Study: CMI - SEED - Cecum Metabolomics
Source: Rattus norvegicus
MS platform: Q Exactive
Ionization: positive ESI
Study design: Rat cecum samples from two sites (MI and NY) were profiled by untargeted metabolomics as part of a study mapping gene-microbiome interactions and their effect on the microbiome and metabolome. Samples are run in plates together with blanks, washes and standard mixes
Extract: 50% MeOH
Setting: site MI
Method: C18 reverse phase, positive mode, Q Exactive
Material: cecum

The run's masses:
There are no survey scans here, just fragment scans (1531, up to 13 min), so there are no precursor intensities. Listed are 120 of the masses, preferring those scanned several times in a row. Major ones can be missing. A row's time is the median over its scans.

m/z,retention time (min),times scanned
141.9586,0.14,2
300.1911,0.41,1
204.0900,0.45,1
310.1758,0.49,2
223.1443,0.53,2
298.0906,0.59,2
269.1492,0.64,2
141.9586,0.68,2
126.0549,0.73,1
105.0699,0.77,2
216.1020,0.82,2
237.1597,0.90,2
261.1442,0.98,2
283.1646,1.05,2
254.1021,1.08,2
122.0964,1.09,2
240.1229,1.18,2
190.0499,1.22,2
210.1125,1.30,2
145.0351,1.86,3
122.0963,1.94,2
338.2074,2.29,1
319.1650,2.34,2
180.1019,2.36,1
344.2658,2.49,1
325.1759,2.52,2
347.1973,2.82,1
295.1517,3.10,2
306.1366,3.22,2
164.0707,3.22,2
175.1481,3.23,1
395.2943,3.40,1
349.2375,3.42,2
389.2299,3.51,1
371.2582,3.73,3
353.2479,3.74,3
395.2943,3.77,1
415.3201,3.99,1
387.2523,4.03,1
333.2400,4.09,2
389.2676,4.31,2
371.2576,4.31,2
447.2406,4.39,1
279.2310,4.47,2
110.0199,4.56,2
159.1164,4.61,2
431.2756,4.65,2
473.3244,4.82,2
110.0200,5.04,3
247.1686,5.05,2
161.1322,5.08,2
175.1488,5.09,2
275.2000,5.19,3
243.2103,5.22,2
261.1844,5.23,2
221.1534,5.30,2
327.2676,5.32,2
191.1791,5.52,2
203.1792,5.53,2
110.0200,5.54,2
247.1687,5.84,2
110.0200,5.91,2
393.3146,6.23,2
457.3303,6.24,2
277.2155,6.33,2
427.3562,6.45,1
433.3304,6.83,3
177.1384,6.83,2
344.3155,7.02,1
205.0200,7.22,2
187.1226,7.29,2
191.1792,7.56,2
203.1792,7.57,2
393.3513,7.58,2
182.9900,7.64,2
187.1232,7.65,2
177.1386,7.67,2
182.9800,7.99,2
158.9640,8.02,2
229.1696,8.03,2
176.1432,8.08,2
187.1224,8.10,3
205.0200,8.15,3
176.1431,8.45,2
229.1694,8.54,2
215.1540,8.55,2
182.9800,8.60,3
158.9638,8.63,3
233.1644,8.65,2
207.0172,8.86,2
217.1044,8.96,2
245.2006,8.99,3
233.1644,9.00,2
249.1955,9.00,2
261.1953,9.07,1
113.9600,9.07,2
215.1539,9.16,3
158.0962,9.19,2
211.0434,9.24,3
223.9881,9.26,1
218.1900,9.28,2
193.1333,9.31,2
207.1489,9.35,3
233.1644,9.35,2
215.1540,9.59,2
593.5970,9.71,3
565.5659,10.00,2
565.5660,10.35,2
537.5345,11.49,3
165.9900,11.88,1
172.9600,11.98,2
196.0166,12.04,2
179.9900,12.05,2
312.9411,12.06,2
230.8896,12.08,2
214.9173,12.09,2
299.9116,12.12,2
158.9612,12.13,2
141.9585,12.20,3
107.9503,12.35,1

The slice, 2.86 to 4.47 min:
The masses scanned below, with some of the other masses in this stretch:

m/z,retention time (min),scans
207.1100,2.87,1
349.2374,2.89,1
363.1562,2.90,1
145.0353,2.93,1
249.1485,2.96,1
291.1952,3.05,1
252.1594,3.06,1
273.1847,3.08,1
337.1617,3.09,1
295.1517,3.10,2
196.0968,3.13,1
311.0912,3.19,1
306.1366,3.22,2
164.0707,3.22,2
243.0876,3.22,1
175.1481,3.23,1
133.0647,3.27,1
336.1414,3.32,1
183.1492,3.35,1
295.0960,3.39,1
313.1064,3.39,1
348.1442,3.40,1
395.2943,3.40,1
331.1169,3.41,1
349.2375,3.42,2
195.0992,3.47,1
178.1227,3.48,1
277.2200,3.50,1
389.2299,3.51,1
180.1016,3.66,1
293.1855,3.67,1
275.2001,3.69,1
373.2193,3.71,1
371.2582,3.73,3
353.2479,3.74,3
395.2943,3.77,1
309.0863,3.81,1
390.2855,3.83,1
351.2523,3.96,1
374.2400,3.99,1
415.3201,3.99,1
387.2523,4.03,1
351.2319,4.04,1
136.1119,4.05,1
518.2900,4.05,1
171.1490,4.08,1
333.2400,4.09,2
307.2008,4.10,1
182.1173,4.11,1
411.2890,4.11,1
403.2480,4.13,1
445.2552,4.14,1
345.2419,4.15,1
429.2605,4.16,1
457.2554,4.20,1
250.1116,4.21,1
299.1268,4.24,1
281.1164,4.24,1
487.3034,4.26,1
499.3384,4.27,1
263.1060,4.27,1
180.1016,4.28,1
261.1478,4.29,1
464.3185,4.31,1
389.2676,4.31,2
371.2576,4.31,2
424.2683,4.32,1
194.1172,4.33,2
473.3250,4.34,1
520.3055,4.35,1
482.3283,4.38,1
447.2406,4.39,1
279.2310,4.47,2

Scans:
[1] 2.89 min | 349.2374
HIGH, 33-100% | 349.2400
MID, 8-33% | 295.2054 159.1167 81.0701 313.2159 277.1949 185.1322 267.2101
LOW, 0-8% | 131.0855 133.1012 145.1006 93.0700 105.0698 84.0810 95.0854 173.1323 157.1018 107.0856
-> Losses from the precursor: 2 H2O to 313.2159, 3 H2O to 295.2054. By mass alone: 173.1323 C13H17+, 159.1167 C12H15+, 145.1006 C11H13+, 133.1012 C10H13+, 131.0855 C10H11+, 107.0856 C8H11+, 105.0698 C8H9+, 95.0854 C7H11+, 93.0700 C7H9+, 84.0810 C5H10N+, 81.0701 C6H9+. Formula: undetermined. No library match.

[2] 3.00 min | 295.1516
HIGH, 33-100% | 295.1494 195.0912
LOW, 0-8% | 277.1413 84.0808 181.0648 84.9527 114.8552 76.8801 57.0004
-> Losses from the precursor: H2O to 277.1413. By mass alone: 84.0808 C5H10N+. Formula: undetermined. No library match.

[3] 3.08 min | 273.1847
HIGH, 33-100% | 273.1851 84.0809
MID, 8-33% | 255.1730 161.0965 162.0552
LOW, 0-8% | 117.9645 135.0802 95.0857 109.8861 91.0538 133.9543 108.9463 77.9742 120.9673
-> By mass alone: 135.0802 C9H11O+, 95.0857 C7H11+, 91.0538 C7H7+, 84.0809 C5H10N+. Formula: undetermined. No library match.

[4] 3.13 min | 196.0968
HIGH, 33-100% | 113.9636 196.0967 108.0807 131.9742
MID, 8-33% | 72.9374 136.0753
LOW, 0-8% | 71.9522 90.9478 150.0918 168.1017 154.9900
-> Ion formula probably C10H14NO3+. The call may need more than this one scan. Some main peaks are unassigned, so the spectrum may be mixed.

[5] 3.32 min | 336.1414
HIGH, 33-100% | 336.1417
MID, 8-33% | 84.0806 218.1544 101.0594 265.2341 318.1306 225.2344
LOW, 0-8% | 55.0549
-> Ion formula probably C15H23NNaO6+. This scan alone may not settle the call. Estimated probability 0.86.
Candidates for C15H23NO6 [M+Na]+, with the chance of each: CC(=CCCC(C)C(=O)O)C1CNC(C(=O)O)C1CC(=O)O, p=0.10; not listed, p=0.90
Fragment ions: 336.1417 = precursor; 318.1306 = C15H21NNaO5+ (H2O lost); 218.1544 = C14H20NO+; 101.0594 = C5H9O2+; 84.0806 = C5H10N+; 55.0549 = C4H7+

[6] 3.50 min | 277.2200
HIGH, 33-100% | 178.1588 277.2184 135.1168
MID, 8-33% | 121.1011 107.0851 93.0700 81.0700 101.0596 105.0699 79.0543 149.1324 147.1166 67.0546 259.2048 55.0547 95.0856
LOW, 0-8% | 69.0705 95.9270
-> By mass alone: 69.0705 C5H9+, 67.0546 C5H7+, 55.0547 C4H7+. Formula: undetermined. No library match.

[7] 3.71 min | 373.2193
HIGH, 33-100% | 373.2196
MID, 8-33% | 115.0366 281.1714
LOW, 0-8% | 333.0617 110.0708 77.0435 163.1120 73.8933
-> By mass alone: 163.1120 C11H15O+, 110.0708 C5H8N3+. Formula: undetermined. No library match.

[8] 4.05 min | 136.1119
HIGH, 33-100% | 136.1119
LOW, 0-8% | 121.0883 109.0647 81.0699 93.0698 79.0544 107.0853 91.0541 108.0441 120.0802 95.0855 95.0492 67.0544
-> Ion formula C9H14N+; adduct and structure open. Estimated probability 1.00.
Fragment ions: 136.1119 = precursor; 121.0883 = C8H11N+•; 120.0802 = C8H10N+ (CH4 lost); 107.0853 = C8H11+ (CH3N lost); 95.0855 = C7H11+ (C2H3N lost); 93.0698 = C7H9+ (C2H5N lost); 91.0541 = C7H7+ (C2H7N lost); 81.0699 = C6H9+ (C3H5N lost); 79.0544 = C6H7+ (C3H7N lost); 67.0544 = C5H7+ (C4H7N lost)

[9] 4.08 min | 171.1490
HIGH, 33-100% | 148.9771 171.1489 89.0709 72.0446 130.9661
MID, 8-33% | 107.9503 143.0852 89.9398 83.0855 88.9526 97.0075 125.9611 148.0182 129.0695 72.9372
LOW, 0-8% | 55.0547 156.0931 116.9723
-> Ion formula probably C9H19N2O+.

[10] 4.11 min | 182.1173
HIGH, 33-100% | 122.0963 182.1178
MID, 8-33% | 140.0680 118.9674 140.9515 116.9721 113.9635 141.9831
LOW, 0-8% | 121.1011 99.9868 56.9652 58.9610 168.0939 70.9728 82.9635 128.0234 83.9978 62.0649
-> Ion C10H16NO2+, likely [M+H]+ of C10H15NO2; structure open. Estimated probability 0.79.
Fragment ions: 182.1178 = precursor; 122.0963 = C8H12N+ (C2H4O2 lost); 121.1011 = C9H13+ (CH3NO2 lost)

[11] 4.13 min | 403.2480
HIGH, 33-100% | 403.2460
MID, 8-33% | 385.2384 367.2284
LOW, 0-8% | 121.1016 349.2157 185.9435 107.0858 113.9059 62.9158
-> [M+H]+ of C24H34O5; probably Gamabufotalin, CC12CCC(O)CC1CCC1C2C(O)CC2(C)C(c3ccc(=O)oc3)CCC12O or a near isomer. Estimated probability 0.74.
Candidates for C24H34O5 [M+H]+, with the chance of each: Gamabufotalin, CC12CCC(O)CC1CCC1C2C(O)CC2(C)C(c3ccc(=O)oc3)CCC12O, p=0.26; Telocinobufagin, CC12CCC(O)CC1(O)CCC1C2CCC2(C)C(c3ccc(=O)oc3)CCC12O, p=0.21; Bufogenin B, CC12CCC(O)CC1CCC1C2CCC2(C)C(c3ccc(=O)oc3)C(O)CC12O, p=0.08; Dehydrocholic acid, CC(CCC(=O)O)C1CCC2C3C(=O)CC4CC(=O)CCC4(C)C3CC(=O)C12C, p=0.08; 12alpha-hydroxybufalin, CC12CCC(O)CC1CCC1C2CC(O)C2(C)C(c3ccc(=O)oc3)CCC12O, p=0.06; not listed, p=0.31
Fragment ions: 403.2460 = precursor; 385.2384 = C24H33O4+ (H2O lost); 349.2157 = C24H29O2+ (3 H2O lost); 121.1016 = C9H13+; 107.0858 = C8H11+

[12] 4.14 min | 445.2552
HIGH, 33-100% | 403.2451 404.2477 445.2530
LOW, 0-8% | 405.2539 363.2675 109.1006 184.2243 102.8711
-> Ion C24H38NaO6+, likely [M+Na]+ of C24H38O6; structure open. Estimated probability 0.96.
Fragment ions: 445.2530 = precursor; 403.2451 = C22H36NaO5+ (C2H2O lost); 109.1006 = C8H13+

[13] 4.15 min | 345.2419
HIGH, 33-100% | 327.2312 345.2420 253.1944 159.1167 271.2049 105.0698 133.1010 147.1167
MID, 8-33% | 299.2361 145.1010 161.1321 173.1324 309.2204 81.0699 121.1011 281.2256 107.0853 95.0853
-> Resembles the [M+H]+ spectrum of pregnenolone (CC(=O)C1CCC2C3CC=C4CC(O)CCC4(C)C3CCC12C, m/z 317.2475); the precursor differs by +CO. (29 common, 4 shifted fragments) Formula C22H32O3, [M+H]+. The formula is firmer than the structure.
Fragment ions: 345.2420 = precursor; 327.2312 = C22H31O2+ (H2O lost); 309.2204 = C22H29O+ (2 H2O lost); 299.2361 = C21H31O+ (CH2O2 lost); 281.2256 = C21H29+ (CH2O2 + H2O lost); 173.1324 = C13H17+; 161.1321 = C12H17+; 159.1167 = C12H15+; 147.1167 = C11H15+; 145.1010 = C11H13+; 133.1010 = C10H13+; 121.1011 = C9H13+; 107.0853 = C8H11+; 105.0698 = C8H9+; 95.0853 = C7H11+; 81.0699 = C6H9+

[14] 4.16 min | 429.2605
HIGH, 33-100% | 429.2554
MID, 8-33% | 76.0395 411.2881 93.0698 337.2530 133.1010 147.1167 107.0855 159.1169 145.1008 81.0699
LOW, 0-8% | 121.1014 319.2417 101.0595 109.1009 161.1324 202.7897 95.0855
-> By mass alone: 161.1324 C12H17+, 159.1169 C12H15+, 147.1167 C11H15+, 145.1008 C11H13+, 133.1010 C10H13+, 121.1014 C9H13+, 109.1009 C8H13+, 107.0855 C8H11+, 101.0595 C5H9O2+, 95.0855 C7H11+, 93.0698 C7H9+, 81.0699 C6H9+, 76.0395 C2H6NO2+. Formula: undetermined. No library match.

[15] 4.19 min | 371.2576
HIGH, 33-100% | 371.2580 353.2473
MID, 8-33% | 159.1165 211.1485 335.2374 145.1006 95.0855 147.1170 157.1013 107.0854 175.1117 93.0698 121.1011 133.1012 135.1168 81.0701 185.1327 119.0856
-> Ion formula C24H35O3+; adduct and structure open. Estimated probability 1.00. Likely class: Steroids and steroid derivatives.
Fragment ions: 371.2580 = precursor; 353.2473 = C24H33O2+ (H2O lost); 335.2374 = C24H31O+ (2 H2O lost); 211.1485 = C16H19+; 185.1327 = C14H17+; 175.1117 = C12H15O+; 159.1165 = C12H15+; 157.1013 = C12H13+; 147.1170 = C11H15+; 145.1006 = C11H13+; 135.1168 = C10H15+; 133.1012 = C10H13+; 121.1011 = C9H13+; 119.0856 = C9H11+; 107.0854 = C8H11+; 95.0855 = C7H11+; 93.0698 = C7H9+; 81.0701 = C6H9+

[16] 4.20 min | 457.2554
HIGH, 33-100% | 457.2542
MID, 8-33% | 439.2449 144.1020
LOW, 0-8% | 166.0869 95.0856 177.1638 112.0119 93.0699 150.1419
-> Ion formula probably C25H38NaO6+. Estimated probability 0.63.
Fragment ions: 457.2542 = precursor; 439.2449 = C25H36NaO5+ (H2O lost); 177.1638 = C13H21+; 95.0856 = C7H11+; 93.0699 = C7H9+

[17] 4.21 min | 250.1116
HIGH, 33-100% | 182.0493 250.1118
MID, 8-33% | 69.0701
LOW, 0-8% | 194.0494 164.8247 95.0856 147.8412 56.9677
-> [M+H]+ of C11H15N5S; best candidate, uncertain: N-(3-methylbut-2-enyl)-2-methylsulfanyl-7H-purin-6-amine, CSc1nc(NCC=C(C)C)c2[nH]cnc2n1. Estimated probability 0.61.
Candidates for C11H15N5S [M+H]+, with the chance of each: N-(3-methylbut-2-enyl)-2-methylsulfanyl-7H-purin-6-amine, CSc1nc(NCC=C(C)C)c2[nH]cnc2n1, p=0.61; not listed, p=0.39
Fragment ions: 250.1118 = precursor; 194.0494 = C7H8N5S+ (C4H8 lost); 182.0493 = C6H8N5S+ (C5H8 lost); 69.0701 = C5H9+

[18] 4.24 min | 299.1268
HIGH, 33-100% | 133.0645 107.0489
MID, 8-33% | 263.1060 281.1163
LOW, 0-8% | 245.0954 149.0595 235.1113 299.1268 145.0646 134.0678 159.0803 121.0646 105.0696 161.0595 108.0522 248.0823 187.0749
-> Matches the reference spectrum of Enterolactone. Formula C18H18O4, ion [M+H]+, structure O=C1OCC(Cc2cccc(O)c2)C1Cc1cccc(O)c1. Regioisomers cannot be ruled out by MS2.
Fragment ions: 299.1268 = precursor; 281.1163 = C18H17O3+ (H2O lost); 263.1060 = C18H15O2+ (2 H2O lost); 245.0954 = C18H13O+ (3 H2O lost); 235.1113 = C17H15O+ (CH2O2 + H2O lost); 187.0749 = C12H11O2+; 161.0595 = C10H9O2+; 159.0803 = C11H11O+; 149.0595 = C9H9O2+; 145.0646 = C10H9O+; 133.0645 = C9H9O+; 121.0646 = C8H9O+; 107.0489 = C7H7O+ from *Cc1cccc(O)c1; 105.0696 = C8H9+

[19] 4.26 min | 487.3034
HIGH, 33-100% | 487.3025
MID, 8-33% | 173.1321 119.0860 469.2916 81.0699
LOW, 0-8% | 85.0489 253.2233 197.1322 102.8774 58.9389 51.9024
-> Ion formula probably C27H44NaO6+. Estimated probability 0.62.
Candidates for C27H44O6 [M+Na]+, with the chance of each: Ecdysone, CC(C(O)CCC(C)(C)O)C1CCC2(O)C3=CC(=O)C4CC(O)C(O)CC4(C)C3CCC12C, p=0.47; not listed, p=0.53
Fragment ions: 487.3025 = precursor; 469.2916 = C27H42NaO5+ (H2O lost); 197.1322 = C15H17+; 173.1321 = C13H17+; 119.0860 = C9H11+; 81.0699 = C6H9+

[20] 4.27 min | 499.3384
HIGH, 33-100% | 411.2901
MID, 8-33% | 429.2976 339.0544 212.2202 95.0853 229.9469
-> By mass alone: 95.0853 C7H11+. Candidate ion formulas, none certain: C29H48NaO5+ 0.17. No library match.

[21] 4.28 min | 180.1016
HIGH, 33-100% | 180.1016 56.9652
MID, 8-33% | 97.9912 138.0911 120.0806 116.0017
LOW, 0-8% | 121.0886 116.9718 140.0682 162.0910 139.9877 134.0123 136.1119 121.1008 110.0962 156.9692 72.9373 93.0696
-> Ion formula C10H14NO2+; adduct and structure open.

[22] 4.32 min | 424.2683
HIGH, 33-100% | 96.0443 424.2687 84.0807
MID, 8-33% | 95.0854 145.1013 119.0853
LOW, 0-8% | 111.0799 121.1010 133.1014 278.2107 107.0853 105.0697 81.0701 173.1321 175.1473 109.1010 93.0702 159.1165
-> Ion formula probably C23H38NO6+. Estimated probability 0.52.
Fragment ions: 424.2687 = precursor; 278.2107 = C17H28NO2+; 175.1473 = C13H19+; 173.1321 = C13H17+; 159.1165 = C12H15+; 145.1013 = C11H13+; 133.1014 = C10H13+; 121.1010 = C9H13+; 119.0853 = C9H11+; 111.0799 = C7H11O+; 109.1010 = C8H13+; 107.0853 = C8H11+; 105.0697 = C8H9+; 96.0443 = C5H6NO+; 95.0854 = C7H11+; 93.0702 = C7H9+; 84.0807 = C5H10N+; 81.0701 = C6H9+

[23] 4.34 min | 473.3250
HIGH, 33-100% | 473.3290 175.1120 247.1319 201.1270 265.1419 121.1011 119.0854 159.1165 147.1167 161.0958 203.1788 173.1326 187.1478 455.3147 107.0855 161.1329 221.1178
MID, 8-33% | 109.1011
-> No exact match. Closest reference: Platanic acid, CC(=O)C1CCC2(C(=O)O)CCC3(C)C(CCC4C5(C)CCC(O)C(C)(C)C5CCC43C)C12 ([M+H]+ 459.3469), shifted by +13.9793 (+O -H2). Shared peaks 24, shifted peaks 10. Ion C29H45O5+, neutral C29H44O5. The link is tentative.
Fragment ions: 473.3290 = precursor; 455.3147 = C29H43O4+ (H2O lost); 247.1319 = C15H19O3+; 221.1178 = C13H17O3+; 203.1788 = C15H23+; 201.1270 = C14H17O+; 187.1478 = C14H19+; 175.1120 = C12H15O+; 173.1326 = C13H17+; 161.1329 = C12H17+; 161.0958 = C11H13O+; 159.1165 = C12H15+; 147.1167 = C11H15+; 121.1011 = C9H13+; 119.0854 = C9H11+; 109.1011 = C8H13+; 107.0855 = C8H11+

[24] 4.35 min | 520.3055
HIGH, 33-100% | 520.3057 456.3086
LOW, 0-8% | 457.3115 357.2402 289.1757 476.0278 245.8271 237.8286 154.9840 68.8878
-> Ion formula probably C27H47NNaO5S+. Estimated probability 0.69.
Candidates for C27H47NO5S [M+Na]+, with the chance of each: CC(CCC(=O)NCCS(C)=O)C1CCC2C3C(O)CC4CC(O)CCC4(C)C3CC(O)C12C, p=0.10; not listed, p=0.90
Fragment ions: 520.3057 = precursor; 456.3086 = C26H43NNaO4+ (CH4OS lost); 357.2402 = C21H34NaO3+

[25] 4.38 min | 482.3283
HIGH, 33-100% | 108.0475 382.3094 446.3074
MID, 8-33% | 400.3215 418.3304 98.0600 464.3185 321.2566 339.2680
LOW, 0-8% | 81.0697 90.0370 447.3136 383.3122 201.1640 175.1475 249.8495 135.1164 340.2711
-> Ion C27H48NO4S+, likely [M+H]+ of C27H47NO4S; structure open. Estimated probability 0.92.
Candidates for C27H47NO4S [M+H]+, with the chance of each: CC(CCC(=O)NCCS(C)=O)C1CCC2C3C(O)CC4CC(O)CCC4(C)C3CCC12C, p=0.27; CC(CCC(=O)NCCS(C)=O)C1CCC2C3CCC4CC(O)CCC4(C)C3CC(O)C12C, p=0.11; CC(CCC(=O)NCCS(C)=O)C1CCC2C3CC(O)C4CC(O)CCC4(C)C3CCC12C (in silico), p=0.06; not listed, p=0.56
Fragment ions: 464.3185 = C27H46NO3S+ (H2O lost); 446.3074 = C27H44NO2S+ (2 H2O lost); 418.3304 = C26H44NO3+ (CH4OS lost); 400.3215 = C26H42NO2+; 382.3094 = C26H40NO+; 339.2680 = C24H35O+; 321.2566 = C24H33+; 108.0475 = C3H10NOS+; 98.0600 = C5H8NO+; 90.0370 = C3H8NS+; 81.0697 = C6H9+

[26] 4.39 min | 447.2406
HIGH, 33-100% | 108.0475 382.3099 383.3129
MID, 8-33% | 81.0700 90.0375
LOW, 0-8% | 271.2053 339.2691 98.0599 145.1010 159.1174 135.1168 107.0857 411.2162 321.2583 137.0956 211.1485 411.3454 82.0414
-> By mass alone: 98.0599 C5H8NO+, 81.0700 C6H9+. Formula: undetermined. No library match.

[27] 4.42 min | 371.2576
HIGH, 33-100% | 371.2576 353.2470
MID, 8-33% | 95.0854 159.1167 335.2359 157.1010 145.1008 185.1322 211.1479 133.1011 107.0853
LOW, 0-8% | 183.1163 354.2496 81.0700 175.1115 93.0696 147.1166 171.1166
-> Ion formula C24H35O3+; adduct and structure open. Estimated probability 1.00.
Fragment ions: 371.2576 = precursor; 353.2470 = C24H33O2+ (H2O lost); 335.2359 = C24H31O+ (2 H2O lost); 211.1479 = C16H19+; 185.1322 = C14H17+; 183.1163 = C14H15+; 175.1115 = C12H15O+; 171.1166 = C13H15+; 159.1167 = C12H15+; 157.1010 = C12H13+; 147.1166 = C11H15+; 145.1008 = C11H13+; 133.1011 = C10H13+; 107.0853 = C8H11+; 95.0854 = C7H11+; 93.0696 = C7H9+; 81.0700 = C6H9+

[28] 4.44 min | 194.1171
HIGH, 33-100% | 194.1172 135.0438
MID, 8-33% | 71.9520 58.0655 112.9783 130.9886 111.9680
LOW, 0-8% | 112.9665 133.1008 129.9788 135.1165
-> Ion C11H16NO2+, likely [M]+ of C11H16NO2; structure open. Estimated probability 0.81.
Candidates for C11H16NO2 [M]+, with the chance of each: (4-carboxyphenyl)methyl-trimethylazanium, C[N+](C)(C)Cc1ccc(C(=O)O)cc1, p=0.48; (3-carboxyphenyl)methyl-trimethylazanium, C[N+](C)(C)Cc1cccc(C(=O)O)c1, p=0.03; not listed, p=0.49
Fragment ions: 194.1172 = precursor; 135.0438 = C8H7O2+ (C3H9N lost); 58.0655 = C3H8N+

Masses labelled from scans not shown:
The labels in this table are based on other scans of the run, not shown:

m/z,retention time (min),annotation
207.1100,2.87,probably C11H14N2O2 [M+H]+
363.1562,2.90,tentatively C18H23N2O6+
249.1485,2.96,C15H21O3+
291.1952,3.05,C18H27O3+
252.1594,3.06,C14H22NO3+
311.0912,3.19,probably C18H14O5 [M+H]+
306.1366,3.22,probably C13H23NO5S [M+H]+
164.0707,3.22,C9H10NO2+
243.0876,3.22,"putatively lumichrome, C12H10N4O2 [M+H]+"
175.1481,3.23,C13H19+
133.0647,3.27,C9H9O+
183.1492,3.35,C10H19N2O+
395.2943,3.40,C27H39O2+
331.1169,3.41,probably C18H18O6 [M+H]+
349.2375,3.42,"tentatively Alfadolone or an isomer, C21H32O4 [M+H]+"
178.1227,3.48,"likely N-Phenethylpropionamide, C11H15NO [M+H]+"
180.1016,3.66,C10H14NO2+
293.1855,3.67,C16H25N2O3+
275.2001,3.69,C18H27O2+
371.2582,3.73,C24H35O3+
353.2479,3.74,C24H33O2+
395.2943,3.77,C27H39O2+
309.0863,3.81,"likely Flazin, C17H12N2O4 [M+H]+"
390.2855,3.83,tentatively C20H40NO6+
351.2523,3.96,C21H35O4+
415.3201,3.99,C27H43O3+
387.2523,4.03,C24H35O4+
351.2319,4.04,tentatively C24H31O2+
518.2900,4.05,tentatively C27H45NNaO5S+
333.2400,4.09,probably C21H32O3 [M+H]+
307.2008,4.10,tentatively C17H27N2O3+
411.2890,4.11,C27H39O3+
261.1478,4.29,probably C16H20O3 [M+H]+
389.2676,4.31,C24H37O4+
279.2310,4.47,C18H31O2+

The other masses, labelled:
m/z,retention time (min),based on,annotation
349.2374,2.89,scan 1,no label
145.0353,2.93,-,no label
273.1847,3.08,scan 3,no label
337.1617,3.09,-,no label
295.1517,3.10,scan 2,no label
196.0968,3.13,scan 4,tentatively C10H14NO3+ (the spectrum may be mixed)
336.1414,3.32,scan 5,tentatively C15H23NNaO6+
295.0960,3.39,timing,probably [M+H-2H2O]+ of the molecule that gives 331.1169 (C18H18O6)
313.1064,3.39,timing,probably [M+H-H2O]+ of the molecule that gives 331.1169 (C18H18O6)
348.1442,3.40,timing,probably [M+NH4]+ of the molecule that gives 331.1169 (C18H18O6)
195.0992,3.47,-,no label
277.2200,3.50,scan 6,no label
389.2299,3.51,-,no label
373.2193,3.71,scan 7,no label
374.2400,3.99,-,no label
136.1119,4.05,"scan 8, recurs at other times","C9H14N+ (perhaps background, or a peak's tail)"
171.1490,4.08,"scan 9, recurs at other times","tentatively C9H19N2O+ (perhaps background, or a peak's tail)"
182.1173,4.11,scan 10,probably C10H15NO2 [M+H]+
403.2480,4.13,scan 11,"likely Gamabufotalin or an isomer, C24H34O5 [M+H]+"
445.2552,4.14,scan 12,probably C24H38O6 [M+Na]+
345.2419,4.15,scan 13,probably C22H32O3 [M+H]+
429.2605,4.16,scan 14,no label
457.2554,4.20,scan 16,tentatively C25H38NaO6+
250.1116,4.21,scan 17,"tentatively N-(3-methylbut-2-enyl)-2-methylsulfanyl-7H-purin-6-amine, C11H15N5S [M+H]+"
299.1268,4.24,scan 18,"putatively Enterolactone, C18H18O4 [M+H]+"
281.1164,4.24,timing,probably [M+H-H2O]+ of the molecule that gives 299.1268 (putatively Enterolactone)
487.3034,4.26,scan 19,tentatively C27H44NaO6+
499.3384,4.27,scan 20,no label
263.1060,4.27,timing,probably [M+H-2H2O]+ of the molecule that gives 299.1268 (putatively Enterolactone)
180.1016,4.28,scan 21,probably C10H14NO2+
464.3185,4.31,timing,probably [M+H-H2O]+ of the molecule that gives 482.3283 (C27H47NO4S)
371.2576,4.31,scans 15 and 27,C24H35O3+
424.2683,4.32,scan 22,tentatively C23H38NO6+
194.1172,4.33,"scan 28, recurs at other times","probably C11H16NO2 [M]+ (perhaps background, or a peak's tail)"
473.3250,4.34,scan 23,probably C29H44O5 [M+H]+
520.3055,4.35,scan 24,tentatively C27H47NNaO5S+
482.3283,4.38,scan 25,probably C27H47NO4S [M+H]+
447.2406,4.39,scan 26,no label

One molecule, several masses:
- At 3.41 min, 4 masses probably come from one molecule, C18H18O6: 331.1169 [M+H]+, 348.1442 [M+NH4]+, 313.1064 [M+H-H2O]+ and 295.0960 [M+H-2H2O]+.
- At 4.24 min, 3 masses probably come from one molecule, putatively Enterolactone (C18H18O4): 299.1268 [M+H]+, 281.1164 [M+H-H2O]+ and 263.1060 [M+H-2H2O]+.
- At 4.38 min, 2 masses probably come from one molecule, C27H47NO4S: 482.3283 [M+H]+ and 464.3185 [M+H-H2O]+.